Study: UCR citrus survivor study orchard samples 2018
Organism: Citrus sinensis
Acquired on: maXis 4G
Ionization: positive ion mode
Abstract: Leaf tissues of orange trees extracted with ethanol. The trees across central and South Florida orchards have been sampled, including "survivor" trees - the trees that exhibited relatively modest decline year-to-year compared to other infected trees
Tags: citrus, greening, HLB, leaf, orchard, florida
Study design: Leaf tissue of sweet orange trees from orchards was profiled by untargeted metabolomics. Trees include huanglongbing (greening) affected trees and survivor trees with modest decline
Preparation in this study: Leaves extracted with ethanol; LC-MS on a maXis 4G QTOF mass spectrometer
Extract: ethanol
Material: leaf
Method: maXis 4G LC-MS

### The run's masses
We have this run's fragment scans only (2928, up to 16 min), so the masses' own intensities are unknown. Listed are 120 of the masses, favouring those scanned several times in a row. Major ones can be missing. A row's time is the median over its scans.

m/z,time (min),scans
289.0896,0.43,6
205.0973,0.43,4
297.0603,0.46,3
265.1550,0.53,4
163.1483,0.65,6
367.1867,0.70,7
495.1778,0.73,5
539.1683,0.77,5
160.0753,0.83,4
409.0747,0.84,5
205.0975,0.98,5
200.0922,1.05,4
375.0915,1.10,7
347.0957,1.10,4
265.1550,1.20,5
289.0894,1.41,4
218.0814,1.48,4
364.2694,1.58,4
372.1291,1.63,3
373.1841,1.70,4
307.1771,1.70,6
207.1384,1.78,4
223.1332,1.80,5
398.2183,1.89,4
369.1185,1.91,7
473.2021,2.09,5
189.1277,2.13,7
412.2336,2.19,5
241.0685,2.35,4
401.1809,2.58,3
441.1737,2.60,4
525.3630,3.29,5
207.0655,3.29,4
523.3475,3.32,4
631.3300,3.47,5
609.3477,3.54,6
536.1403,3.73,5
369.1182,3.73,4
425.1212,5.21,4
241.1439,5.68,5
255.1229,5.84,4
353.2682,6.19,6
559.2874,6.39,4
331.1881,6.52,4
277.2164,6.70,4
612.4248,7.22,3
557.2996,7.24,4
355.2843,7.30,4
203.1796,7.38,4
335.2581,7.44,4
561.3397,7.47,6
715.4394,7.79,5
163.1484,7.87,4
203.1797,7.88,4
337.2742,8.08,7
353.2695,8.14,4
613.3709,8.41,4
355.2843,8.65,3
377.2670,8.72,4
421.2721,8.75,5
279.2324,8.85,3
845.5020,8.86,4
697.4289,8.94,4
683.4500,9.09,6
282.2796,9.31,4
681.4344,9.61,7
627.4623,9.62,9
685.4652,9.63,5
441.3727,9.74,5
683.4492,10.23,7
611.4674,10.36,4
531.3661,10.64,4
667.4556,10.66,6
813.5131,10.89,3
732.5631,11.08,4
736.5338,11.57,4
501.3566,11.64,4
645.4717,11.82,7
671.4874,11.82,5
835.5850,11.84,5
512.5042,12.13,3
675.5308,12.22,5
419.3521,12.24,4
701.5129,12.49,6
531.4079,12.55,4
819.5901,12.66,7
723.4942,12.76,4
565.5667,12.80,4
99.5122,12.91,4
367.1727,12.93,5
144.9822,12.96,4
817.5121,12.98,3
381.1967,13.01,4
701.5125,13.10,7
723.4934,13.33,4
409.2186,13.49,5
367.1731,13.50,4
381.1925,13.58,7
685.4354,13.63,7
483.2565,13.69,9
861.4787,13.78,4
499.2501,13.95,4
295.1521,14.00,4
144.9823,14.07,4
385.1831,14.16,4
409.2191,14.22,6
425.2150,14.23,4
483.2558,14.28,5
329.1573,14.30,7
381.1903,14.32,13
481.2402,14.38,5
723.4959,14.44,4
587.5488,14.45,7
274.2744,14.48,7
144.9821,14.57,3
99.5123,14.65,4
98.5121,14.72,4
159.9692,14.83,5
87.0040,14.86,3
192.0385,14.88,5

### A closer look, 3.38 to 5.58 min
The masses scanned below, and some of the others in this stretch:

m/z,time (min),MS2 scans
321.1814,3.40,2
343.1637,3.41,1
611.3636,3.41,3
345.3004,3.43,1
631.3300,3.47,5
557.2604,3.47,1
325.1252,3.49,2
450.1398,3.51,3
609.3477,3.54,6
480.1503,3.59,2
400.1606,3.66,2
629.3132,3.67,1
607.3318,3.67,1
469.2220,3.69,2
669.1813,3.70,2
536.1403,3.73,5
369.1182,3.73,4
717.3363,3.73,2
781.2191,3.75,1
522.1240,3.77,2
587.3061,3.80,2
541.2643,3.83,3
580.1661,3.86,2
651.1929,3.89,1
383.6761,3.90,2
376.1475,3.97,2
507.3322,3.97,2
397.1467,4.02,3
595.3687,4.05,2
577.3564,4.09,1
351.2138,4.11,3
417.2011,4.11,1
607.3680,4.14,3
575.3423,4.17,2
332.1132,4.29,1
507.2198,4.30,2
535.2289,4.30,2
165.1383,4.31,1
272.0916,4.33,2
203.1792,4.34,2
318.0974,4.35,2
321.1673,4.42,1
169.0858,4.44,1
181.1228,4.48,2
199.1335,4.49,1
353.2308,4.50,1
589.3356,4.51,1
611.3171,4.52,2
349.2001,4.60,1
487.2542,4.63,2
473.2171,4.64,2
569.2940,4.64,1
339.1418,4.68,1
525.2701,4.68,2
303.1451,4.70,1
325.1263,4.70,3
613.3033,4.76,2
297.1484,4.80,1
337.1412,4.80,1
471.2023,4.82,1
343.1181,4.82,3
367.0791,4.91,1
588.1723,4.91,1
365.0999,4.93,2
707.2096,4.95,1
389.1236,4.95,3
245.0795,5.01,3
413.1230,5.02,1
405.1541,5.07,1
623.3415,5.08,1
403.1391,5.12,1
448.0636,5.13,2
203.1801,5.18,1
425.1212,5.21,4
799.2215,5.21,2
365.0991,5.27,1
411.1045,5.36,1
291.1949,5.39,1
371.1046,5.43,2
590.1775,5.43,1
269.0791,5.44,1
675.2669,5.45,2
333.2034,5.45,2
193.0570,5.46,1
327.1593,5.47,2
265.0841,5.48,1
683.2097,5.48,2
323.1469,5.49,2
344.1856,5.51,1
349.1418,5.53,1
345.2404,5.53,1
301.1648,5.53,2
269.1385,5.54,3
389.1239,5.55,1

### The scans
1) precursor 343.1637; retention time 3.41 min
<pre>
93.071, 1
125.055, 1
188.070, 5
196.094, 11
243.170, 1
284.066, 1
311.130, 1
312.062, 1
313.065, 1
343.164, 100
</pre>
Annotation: Likely formula C17H24N2O4 ([M+Na]+, ion C17H24N2NaO4+). Estimated probability 0.94. Likely class: Carboxylic acids and derivatives.
Assigned peaks: 343.164 C17H24N2NaO4+ (precursor); 196.094 C8H15NNaO3+ (C9H9NO lost); 188.070 C11H10NO2+ (C6H14NNaO2 lost); 125.055 C2H9N2O4+
Possible structures for C17H24N2O4 [M+Na]+ (probability): CC(=O)NC(CC(C)C)C(=O)NC(Cc1ccccc1)C(=O)O (12%); CC(NC(=O)C(C)(C)C)C(=O)NC(Cc1ccccc1)C(=O)O (4%); not listed (84%)

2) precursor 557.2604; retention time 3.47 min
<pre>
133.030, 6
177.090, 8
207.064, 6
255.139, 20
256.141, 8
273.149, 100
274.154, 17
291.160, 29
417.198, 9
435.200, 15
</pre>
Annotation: Likely formula C27H40O12 ([M+H]+, ion C27H41O12+). Estimated probability 0.92.
Assigned peaks: 435.200 C23H31O8+ (C4H10O4 lost); 417.198 C16H33O12+ (C11H8 lost); 291.160 C17H23O4+; 273.149 C17H21O3+; 255.139 C17H19O2+; 207.064 C11H11O4+; 177.090 C11H13O2+

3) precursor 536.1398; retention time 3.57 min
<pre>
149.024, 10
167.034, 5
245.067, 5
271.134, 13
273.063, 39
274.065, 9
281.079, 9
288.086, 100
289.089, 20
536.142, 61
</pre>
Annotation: Likely formula C24H25NO13 ([M+H]+, ion C24H26NO13+). Estimated probability 0.91.
Assigned peaks: 536.142 C24H26NO13+ (precursor); 288.086 C15H14NO5+; 273.063 C14H11NO5+•; 271.134 C17H19O3+; 167.034 C8H7O4+; 149.024 C8H5O3+

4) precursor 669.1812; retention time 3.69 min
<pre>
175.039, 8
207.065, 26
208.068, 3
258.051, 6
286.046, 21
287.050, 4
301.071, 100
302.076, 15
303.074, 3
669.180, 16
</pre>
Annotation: The ion is C33H33O15+. Estimated probability 0.99. Likely class: Flavonoids.
Assigned peaks: 669.180 C33H33O15+ (precursor); 301.071 C16H13O6+; 286.046 C15H10O6+•; 207.065 C11H11O4+; 175.039 C10H7O3+

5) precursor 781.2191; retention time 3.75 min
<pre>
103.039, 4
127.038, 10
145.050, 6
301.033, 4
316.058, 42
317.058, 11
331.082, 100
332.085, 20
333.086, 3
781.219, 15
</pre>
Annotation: Ion formula probably C35H41O20+. Estimated probability 0.82.
Assigned peaks: 781.219 C35H41O20+ (precursor); 331.082 C17H15O7+; 316.058 C16H12O7+•; 301.033 C15H9O7+; 145.050 C6H9O4+; 127.038 C6H7O3+; 103.039 C4H7O3+

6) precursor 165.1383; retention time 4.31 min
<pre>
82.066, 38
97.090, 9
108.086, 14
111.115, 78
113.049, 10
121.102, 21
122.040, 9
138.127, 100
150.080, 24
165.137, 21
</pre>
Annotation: Ion formula probably C10H17N2+. The call may need more than this one scan.

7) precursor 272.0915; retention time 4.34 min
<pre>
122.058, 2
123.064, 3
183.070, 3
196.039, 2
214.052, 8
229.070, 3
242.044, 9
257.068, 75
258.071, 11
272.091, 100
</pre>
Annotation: Likely formula C15H13NO4 ([M+H]+, ion C15H14NO4+). Estimated probability 0.98.
Assigned peaks: 272.091 C15H14NO4+ (precursor); 257.068 C14H11NO4+•; 242.044 C13H8NO4+ (C2H6 lost)

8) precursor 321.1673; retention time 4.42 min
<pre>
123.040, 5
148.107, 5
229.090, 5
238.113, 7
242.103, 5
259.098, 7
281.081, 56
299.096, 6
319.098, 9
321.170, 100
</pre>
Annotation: By mass alone: 148.107 C5H14N3O2+.

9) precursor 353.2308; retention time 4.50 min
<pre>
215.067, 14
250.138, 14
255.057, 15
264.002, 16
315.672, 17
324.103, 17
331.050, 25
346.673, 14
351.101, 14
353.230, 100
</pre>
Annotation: No confident match or formula.

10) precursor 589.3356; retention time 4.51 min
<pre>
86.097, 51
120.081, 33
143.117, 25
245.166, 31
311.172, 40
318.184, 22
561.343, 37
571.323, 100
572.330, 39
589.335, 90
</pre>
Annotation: Likely formula C29H44N6O7 ([M+H]+, ion C29H45N6O7+). Estimated probability 0.97. Likely class: Carboxylic acids and derivatives.
Assigned peaks: 589.335 C29H45N6O7+ (precursor); 572.330 C29H44N6O6+•; 571.323 C29H43N6O6+ (H2O lost); 311.172 C14H23N4O4+; 120.081 C8H10N+; 86.097 C5H12N+

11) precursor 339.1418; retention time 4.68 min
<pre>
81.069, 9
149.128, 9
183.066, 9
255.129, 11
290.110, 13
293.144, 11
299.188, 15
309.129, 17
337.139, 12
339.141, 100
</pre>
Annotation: By mass alone: 149.128 C6H17N2O2+, 81.069 C6H9+.

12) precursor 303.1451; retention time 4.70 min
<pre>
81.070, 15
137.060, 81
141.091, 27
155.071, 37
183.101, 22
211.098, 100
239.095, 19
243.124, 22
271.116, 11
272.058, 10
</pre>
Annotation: Neutral losses: C2H4O2 to 243.124, C6H10O5 to 141.091. By mass alone: 141.091 C8H13O2+, 137.060 C8H9O2+, 81.070 C6H9+.

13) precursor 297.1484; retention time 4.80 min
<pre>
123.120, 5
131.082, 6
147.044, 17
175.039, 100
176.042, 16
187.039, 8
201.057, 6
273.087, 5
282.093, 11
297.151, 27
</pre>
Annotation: Likely formula C19H20O3 ([M+H]+, ion C19H21O3+). Estimated probability 0.83.
Assigned peaks: 297.151 C19H21O3+ (precursor); 187.039 C11H7O3+ (C8H14 lost); 175.039 C10H7O3+ (C9H14 lost); 147.044 C9H7O2+ (C10H14O lost)
Possible structures for C19H20O3 [M+H]+ (probability): CC1(C)C2CC3c4c(c5ccccc5oc4=O)OC3(C)C1C2 (6%); CC1=CCC(C2(C)Cc3c(c4ccccc4oc3=O)O2)CC1 (4%); not listed (90%)

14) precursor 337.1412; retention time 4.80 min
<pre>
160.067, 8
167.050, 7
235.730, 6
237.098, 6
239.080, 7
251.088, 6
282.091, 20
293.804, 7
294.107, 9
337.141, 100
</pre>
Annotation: The ion is C19H22NaO4+. This ion alone may not settle the call.

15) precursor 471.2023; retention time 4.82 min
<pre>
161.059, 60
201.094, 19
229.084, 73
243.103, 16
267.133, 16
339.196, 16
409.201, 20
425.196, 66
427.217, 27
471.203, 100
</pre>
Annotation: The ion is C26H31O8+.

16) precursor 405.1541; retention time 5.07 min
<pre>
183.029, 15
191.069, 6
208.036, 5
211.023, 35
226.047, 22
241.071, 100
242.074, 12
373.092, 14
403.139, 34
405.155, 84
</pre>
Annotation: Likely formula C21H24O8 ([M+H]+, ion C21H25O8+). Estimated probability 0.97.
Assigned peaks: 405.155 C21H25O8+ (precursor); 241.071 C11H13O6+ (C10H12O2 lost); 226.047 C10H10O6+•; 211.023 C9H7O6+ (C12H18O2 lost); 191.069 C11H11O3+; 183.029 C8H7O5+
Possible structures for C21H24O8 [M+H]+ (probability): Citromitin, COc1ccc(C2CC(=O)c3c(OC)c(OC)c(OC)c(OC)c3O2)cc1OC (41%); COc1c(C)cc(C2CC(=O)c3c(OC)c(OC)c(OC)c(OC)c3O2)cc1O (5%); COc1ccc(C=CC(=O)c2c(O)c(OC)c(OC)c(OC)c2OC)cc1OC (5%); not listed (49%)

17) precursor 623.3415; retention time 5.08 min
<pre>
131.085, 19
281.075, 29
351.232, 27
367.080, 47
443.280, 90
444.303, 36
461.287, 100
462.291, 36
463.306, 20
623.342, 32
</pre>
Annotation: Neutral losses: C6H10O5 to 461.287. By mass alone: 131.085 C10H11+.

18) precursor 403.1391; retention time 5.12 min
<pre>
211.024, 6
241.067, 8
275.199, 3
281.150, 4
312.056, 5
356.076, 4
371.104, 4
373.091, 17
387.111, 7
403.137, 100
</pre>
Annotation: The ion is C21H23O8+. This scan alone may not settle the call.

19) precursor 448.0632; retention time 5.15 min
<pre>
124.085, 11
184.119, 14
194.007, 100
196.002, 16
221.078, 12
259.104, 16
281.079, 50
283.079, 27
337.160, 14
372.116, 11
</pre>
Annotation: No annotation.

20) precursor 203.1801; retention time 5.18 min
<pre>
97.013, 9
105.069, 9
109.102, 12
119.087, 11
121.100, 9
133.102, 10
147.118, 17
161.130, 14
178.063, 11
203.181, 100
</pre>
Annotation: Ion formula probably C15H23+.

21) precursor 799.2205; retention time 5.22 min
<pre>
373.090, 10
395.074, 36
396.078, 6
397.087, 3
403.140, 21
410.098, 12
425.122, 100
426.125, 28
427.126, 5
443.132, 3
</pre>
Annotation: Ion formula probably C40H40NaO16+. Estimated probability 0.90.
Assigned peaks: 403.140 C21H23O8+; 395.074 C19H16NaO8+; 373.090 C17H18NaO8+

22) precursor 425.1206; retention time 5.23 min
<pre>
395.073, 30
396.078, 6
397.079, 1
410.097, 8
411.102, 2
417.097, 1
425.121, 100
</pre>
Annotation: Likely Nobiletin, COc1ccc(-c2cc(=O)c3c(OC)c(OC)c(OC)c(OC)c3o2)cc1OC (C21H22O8, [M+Na]+). Estimated probability 0.72. Likely class: Flavonoids.
Assigned peaks: 425.121 C21H22NaO8+ (precursor); 410.097 C20H19NaO8+•; 395.073 C19H16NaO8+ (C2H6 lost)
Possible structures for C21H22O8 [M+Na]+ (probability): Nobiletin, COc1ccc(-c2cc(=O)c3c(OC)c(OC)c(OC)c(OC)c3o2)cc1OC (72%); not listed (28%)

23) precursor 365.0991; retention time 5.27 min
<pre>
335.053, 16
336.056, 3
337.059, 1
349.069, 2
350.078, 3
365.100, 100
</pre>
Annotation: [M+Na]+ of C19H18O6; a weak lead is 6-Demethoxytangeretin, COc1ccc(-c2cc(=O)c3c(OC)cc(OC)c(OC)c3o2)cc1 or something close to it. Estimated probability 0.62. Likely class: Flavonoids.
Assigned peaks: 365.100 C19H18NaO6+ (precursor); 349.069 C18H14NaO6+ (CH4 lost); 335.053 C17H12NaO6+ (C2H6 lost)

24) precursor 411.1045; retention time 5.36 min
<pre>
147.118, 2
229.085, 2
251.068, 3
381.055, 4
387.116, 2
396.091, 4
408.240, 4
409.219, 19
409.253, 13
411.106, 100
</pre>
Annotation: Ion formula probably C20H20NaO8+.

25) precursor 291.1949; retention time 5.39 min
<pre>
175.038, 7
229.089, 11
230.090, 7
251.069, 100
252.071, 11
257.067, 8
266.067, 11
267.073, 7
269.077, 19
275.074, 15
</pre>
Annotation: Ion formula probably C18H27O3+. This scan alone may not settle the call. Much of the strong signal is not assigned to this ion.

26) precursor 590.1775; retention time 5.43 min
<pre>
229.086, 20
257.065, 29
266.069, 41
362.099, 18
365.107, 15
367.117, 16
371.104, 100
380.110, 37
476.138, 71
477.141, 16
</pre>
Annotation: Candidate ion formulas, none certain: C30H28N3O10+, score 0.15.

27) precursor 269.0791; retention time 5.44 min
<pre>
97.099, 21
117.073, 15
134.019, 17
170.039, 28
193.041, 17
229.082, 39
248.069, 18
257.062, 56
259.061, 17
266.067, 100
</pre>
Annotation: Ion formula probably C14H14NaO4+. This scan alone may not settle the call. Much of the strong signal is not assigned to this ion.

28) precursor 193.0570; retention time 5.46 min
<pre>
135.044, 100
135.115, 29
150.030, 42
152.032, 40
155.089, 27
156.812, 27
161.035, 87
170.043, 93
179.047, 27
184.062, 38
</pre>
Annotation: Unknown.

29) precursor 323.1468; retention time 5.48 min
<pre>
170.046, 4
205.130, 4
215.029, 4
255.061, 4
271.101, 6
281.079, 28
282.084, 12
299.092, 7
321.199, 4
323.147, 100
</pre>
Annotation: The ion is C15H24NaO6+. This ion alone may not settle the call.

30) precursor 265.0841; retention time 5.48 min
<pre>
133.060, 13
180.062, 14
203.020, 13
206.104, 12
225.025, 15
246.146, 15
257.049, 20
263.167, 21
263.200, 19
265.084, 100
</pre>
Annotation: The ion is C15H14NaO3+. This ion alone may not settle the call. Much of the strong signal is not assigned to this ion.

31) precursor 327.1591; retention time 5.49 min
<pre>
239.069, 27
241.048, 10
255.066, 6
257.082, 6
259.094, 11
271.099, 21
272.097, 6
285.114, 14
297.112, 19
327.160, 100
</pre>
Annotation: Ion formula probably C20H23O4+. The call may need more than this one scan.

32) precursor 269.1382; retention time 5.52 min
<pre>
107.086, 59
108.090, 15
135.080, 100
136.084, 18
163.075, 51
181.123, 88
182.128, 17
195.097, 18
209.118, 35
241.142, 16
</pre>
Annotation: Ion formula probably C14H21O5+. This scan alone may not settle the call. Estimated probability 0.86.
Assigned peaks: 209.118 C12H17O3+ (C2H4O2 lost); 163.075 C10H11O2+ (C4H10O3 lost); 135.080 C9H11O+ (C5H10O4 lost); 107.086 C8H11+ (C6H10O5 lost)

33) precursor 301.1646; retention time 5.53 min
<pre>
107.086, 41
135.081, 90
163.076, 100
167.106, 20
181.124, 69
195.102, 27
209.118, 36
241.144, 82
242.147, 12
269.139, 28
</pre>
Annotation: Likely formula C15H24O6 ([M+H]+, ion C15H25O6+). Estimated probability 0.97.
Assigned peaks: 269.139 C14H21O5+ (CH4O lost); 241.144 C13H21O4+ (C2H4O2 lost); 195.102 C11H15O3+ (C4H10O3 lost); 167.106 C10H15O2+ (C5H10O4 lost); 163.076 C10H11O2+; 135.081 C9H11O+ (C6H14O5 lost); 107.086 C8H11+ (C7H14O6 lost)

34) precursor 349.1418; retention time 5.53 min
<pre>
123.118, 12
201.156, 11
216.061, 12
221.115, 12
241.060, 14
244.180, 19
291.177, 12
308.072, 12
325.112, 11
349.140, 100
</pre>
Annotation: Ion formula probably C20H22NaO4+. This scan alone may not settle the call.

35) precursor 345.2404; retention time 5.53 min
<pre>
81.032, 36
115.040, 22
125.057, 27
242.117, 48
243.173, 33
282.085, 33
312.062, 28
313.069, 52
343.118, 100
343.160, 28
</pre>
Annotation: The ion is C20H34NaO3+. This scan alone may not settle the call. Much of the strong signal is not assigned to this ion.

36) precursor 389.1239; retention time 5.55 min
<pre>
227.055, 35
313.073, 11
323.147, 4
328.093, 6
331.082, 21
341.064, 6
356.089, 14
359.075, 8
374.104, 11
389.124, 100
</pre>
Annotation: Likely formula C20H20O8 ([M+H]+, ion C20H21O8+). Estimated probability 0.95.
Assigned peaks: 389.124 C20H21O8+ (precursor); 359.075 C18H15O8+ (C2H6 lost); 356.089 C19H16O7+•; 341.064 C18H13O7+; 331.082 C17H15O7+ (C3H6O lost); 328.093 C18H16O6+•; 227.055 C10H11O6+ (C10H10O2 lost)

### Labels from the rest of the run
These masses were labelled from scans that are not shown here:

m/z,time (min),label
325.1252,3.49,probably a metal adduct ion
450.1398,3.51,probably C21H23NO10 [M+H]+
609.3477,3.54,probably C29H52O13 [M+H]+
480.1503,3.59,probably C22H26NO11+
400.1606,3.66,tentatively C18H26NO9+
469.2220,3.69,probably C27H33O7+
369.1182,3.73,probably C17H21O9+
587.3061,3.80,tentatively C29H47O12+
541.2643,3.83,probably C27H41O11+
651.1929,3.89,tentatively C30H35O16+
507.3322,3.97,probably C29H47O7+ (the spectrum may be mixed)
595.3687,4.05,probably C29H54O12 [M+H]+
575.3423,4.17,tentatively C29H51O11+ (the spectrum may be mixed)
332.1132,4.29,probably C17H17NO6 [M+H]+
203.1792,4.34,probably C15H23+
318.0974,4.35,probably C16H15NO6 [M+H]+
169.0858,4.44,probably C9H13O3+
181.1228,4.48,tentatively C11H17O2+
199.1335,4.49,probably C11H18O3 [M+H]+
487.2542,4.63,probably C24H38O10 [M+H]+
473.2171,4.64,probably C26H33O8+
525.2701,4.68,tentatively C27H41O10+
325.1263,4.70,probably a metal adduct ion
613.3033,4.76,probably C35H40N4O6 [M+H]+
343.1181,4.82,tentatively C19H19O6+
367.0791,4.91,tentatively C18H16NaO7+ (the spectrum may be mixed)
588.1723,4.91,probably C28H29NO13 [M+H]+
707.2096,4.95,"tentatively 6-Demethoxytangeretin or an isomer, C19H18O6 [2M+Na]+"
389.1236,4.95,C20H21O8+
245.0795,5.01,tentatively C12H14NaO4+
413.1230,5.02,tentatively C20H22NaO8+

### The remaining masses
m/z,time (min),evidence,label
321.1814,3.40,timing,probably [M+H]+ of the molecule that gives 343.1637 (C17H24N2O4)
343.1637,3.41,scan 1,probably C17H24N2O4 [M+Na]+
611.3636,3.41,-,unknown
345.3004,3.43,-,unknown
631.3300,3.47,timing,probably [M+Na]+ of the molecule that gives 609.3477 (C29H52O13)
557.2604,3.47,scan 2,probably C27H40O12 [M+H]+
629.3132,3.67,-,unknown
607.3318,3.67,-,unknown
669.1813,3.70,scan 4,C33H33O15+
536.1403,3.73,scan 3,probably C24H25NO13 [M+H]+
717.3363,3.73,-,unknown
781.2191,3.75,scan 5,tentatively C35H41O20+
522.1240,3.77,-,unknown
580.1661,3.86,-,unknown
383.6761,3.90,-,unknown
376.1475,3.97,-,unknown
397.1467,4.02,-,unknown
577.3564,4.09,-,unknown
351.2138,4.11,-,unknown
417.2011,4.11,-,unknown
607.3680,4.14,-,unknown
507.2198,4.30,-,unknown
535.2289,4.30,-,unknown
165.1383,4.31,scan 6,tentatively C10H17N2+
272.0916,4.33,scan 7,probably C15H13NO4 [M+H]+
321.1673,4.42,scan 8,unknown
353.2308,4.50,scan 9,unknown
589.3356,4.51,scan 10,probably C29H44N6O7 [M+H]+
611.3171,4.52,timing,probably [M+Na]+ of the molecule that gives 589.3356 (C29H44N6O7)
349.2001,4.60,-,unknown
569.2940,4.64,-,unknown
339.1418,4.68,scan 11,unknown
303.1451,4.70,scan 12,unknown
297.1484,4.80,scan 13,probably C19H20O3 [M+H]+
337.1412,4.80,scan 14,probably C19H22NaO4+
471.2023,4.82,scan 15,probably C26H31O8+
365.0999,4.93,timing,probably [M+Na]+ of the molecule that gives 707.2096 (tentatively 6-Demethoxytangeretin or an isomer)
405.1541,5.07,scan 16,probably C21H24O8 [M+H]+
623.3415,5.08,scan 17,unknown
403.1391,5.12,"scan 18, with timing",probably [M+H]+ of the molecule that gives 425.1212 (likely Nobiletin)
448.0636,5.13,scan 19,unknown
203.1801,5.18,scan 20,tentatively C15H23+
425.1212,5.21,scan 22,"likely Nobiletin, C21H22O8 [M+Na]+"
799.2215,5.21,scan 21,tentatively C40H40NaO16+
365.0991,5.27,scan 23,"tentatively 6-Demethoxytangeretin or an isomer, C19H18O6 [M+Na]+"
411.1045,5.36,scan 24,tentatively C20H20NaO8+
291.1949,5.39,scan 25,tentatively C18H27O3+ (the spectrum may be mixed)
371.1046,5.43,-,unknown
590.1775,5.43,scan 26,unknown
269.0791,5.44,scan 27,tentatively C14H14NaO4+ (the spectrum may be mixed)
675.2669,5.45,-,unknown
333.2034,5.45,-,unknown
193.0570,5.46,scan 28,unknown
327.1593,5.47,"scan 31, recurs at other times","tentatively C20H23O4+ (perhaps background, or a peak's tail)"
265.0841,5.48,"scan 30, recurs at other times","probably C15H14NaO3+ (the spectrum may be mixed) (perhaps background, or a peak's tail)"
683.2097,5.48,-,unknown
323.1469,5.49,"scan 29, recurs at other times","probably C15H24NaO6+ (perhaps background, or a peak's tail)"
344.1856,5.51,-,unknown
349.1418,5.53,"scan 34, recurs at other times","tentatively C20H22NaO4+ (perhaps background, or a peak's tail)"
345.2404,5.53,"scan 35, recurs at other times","probably C20H34NaO3+ (the spectrum may be mixed) (perhaps background, or a peak's tail)"
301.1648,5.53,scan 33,probably C15H24O6 [M+H]+
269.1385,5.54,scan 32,tentatively C14H21O5+
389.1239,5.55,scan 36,probably C20H20O8 [M+H]+

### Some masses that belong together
- At 3.41 min, 2 masses probably come from one molecule, C17H24N2O4: 343.1637 [M+Na]+ and 321.1814 [M+H]+.
- At 3.54 min, 2 masses probably come from one molecule, C29H52O13: 609.3477 [M+H]+ and 631.3300 [M+Na]+.
- At 4.51 min, 2 masses probably come from one molecule, C29H44N6O7: 589.3356 [M+H]+ and 611.3171 [M+Na]+.
- At 4.95 min, 2 masses probably come from one molecule, tentatively 6-Demethoxytangeretin or an isomer (C19H18O6): 707.2096 [2M+Na]+ and 365.0999 [M+Na]+.
- At 5.21 min, 2 masses probably come from one molecule, likely Nobiletin (C21H22O8): 425.1212 [M+Na]+ and 403.1391 [M+H]+.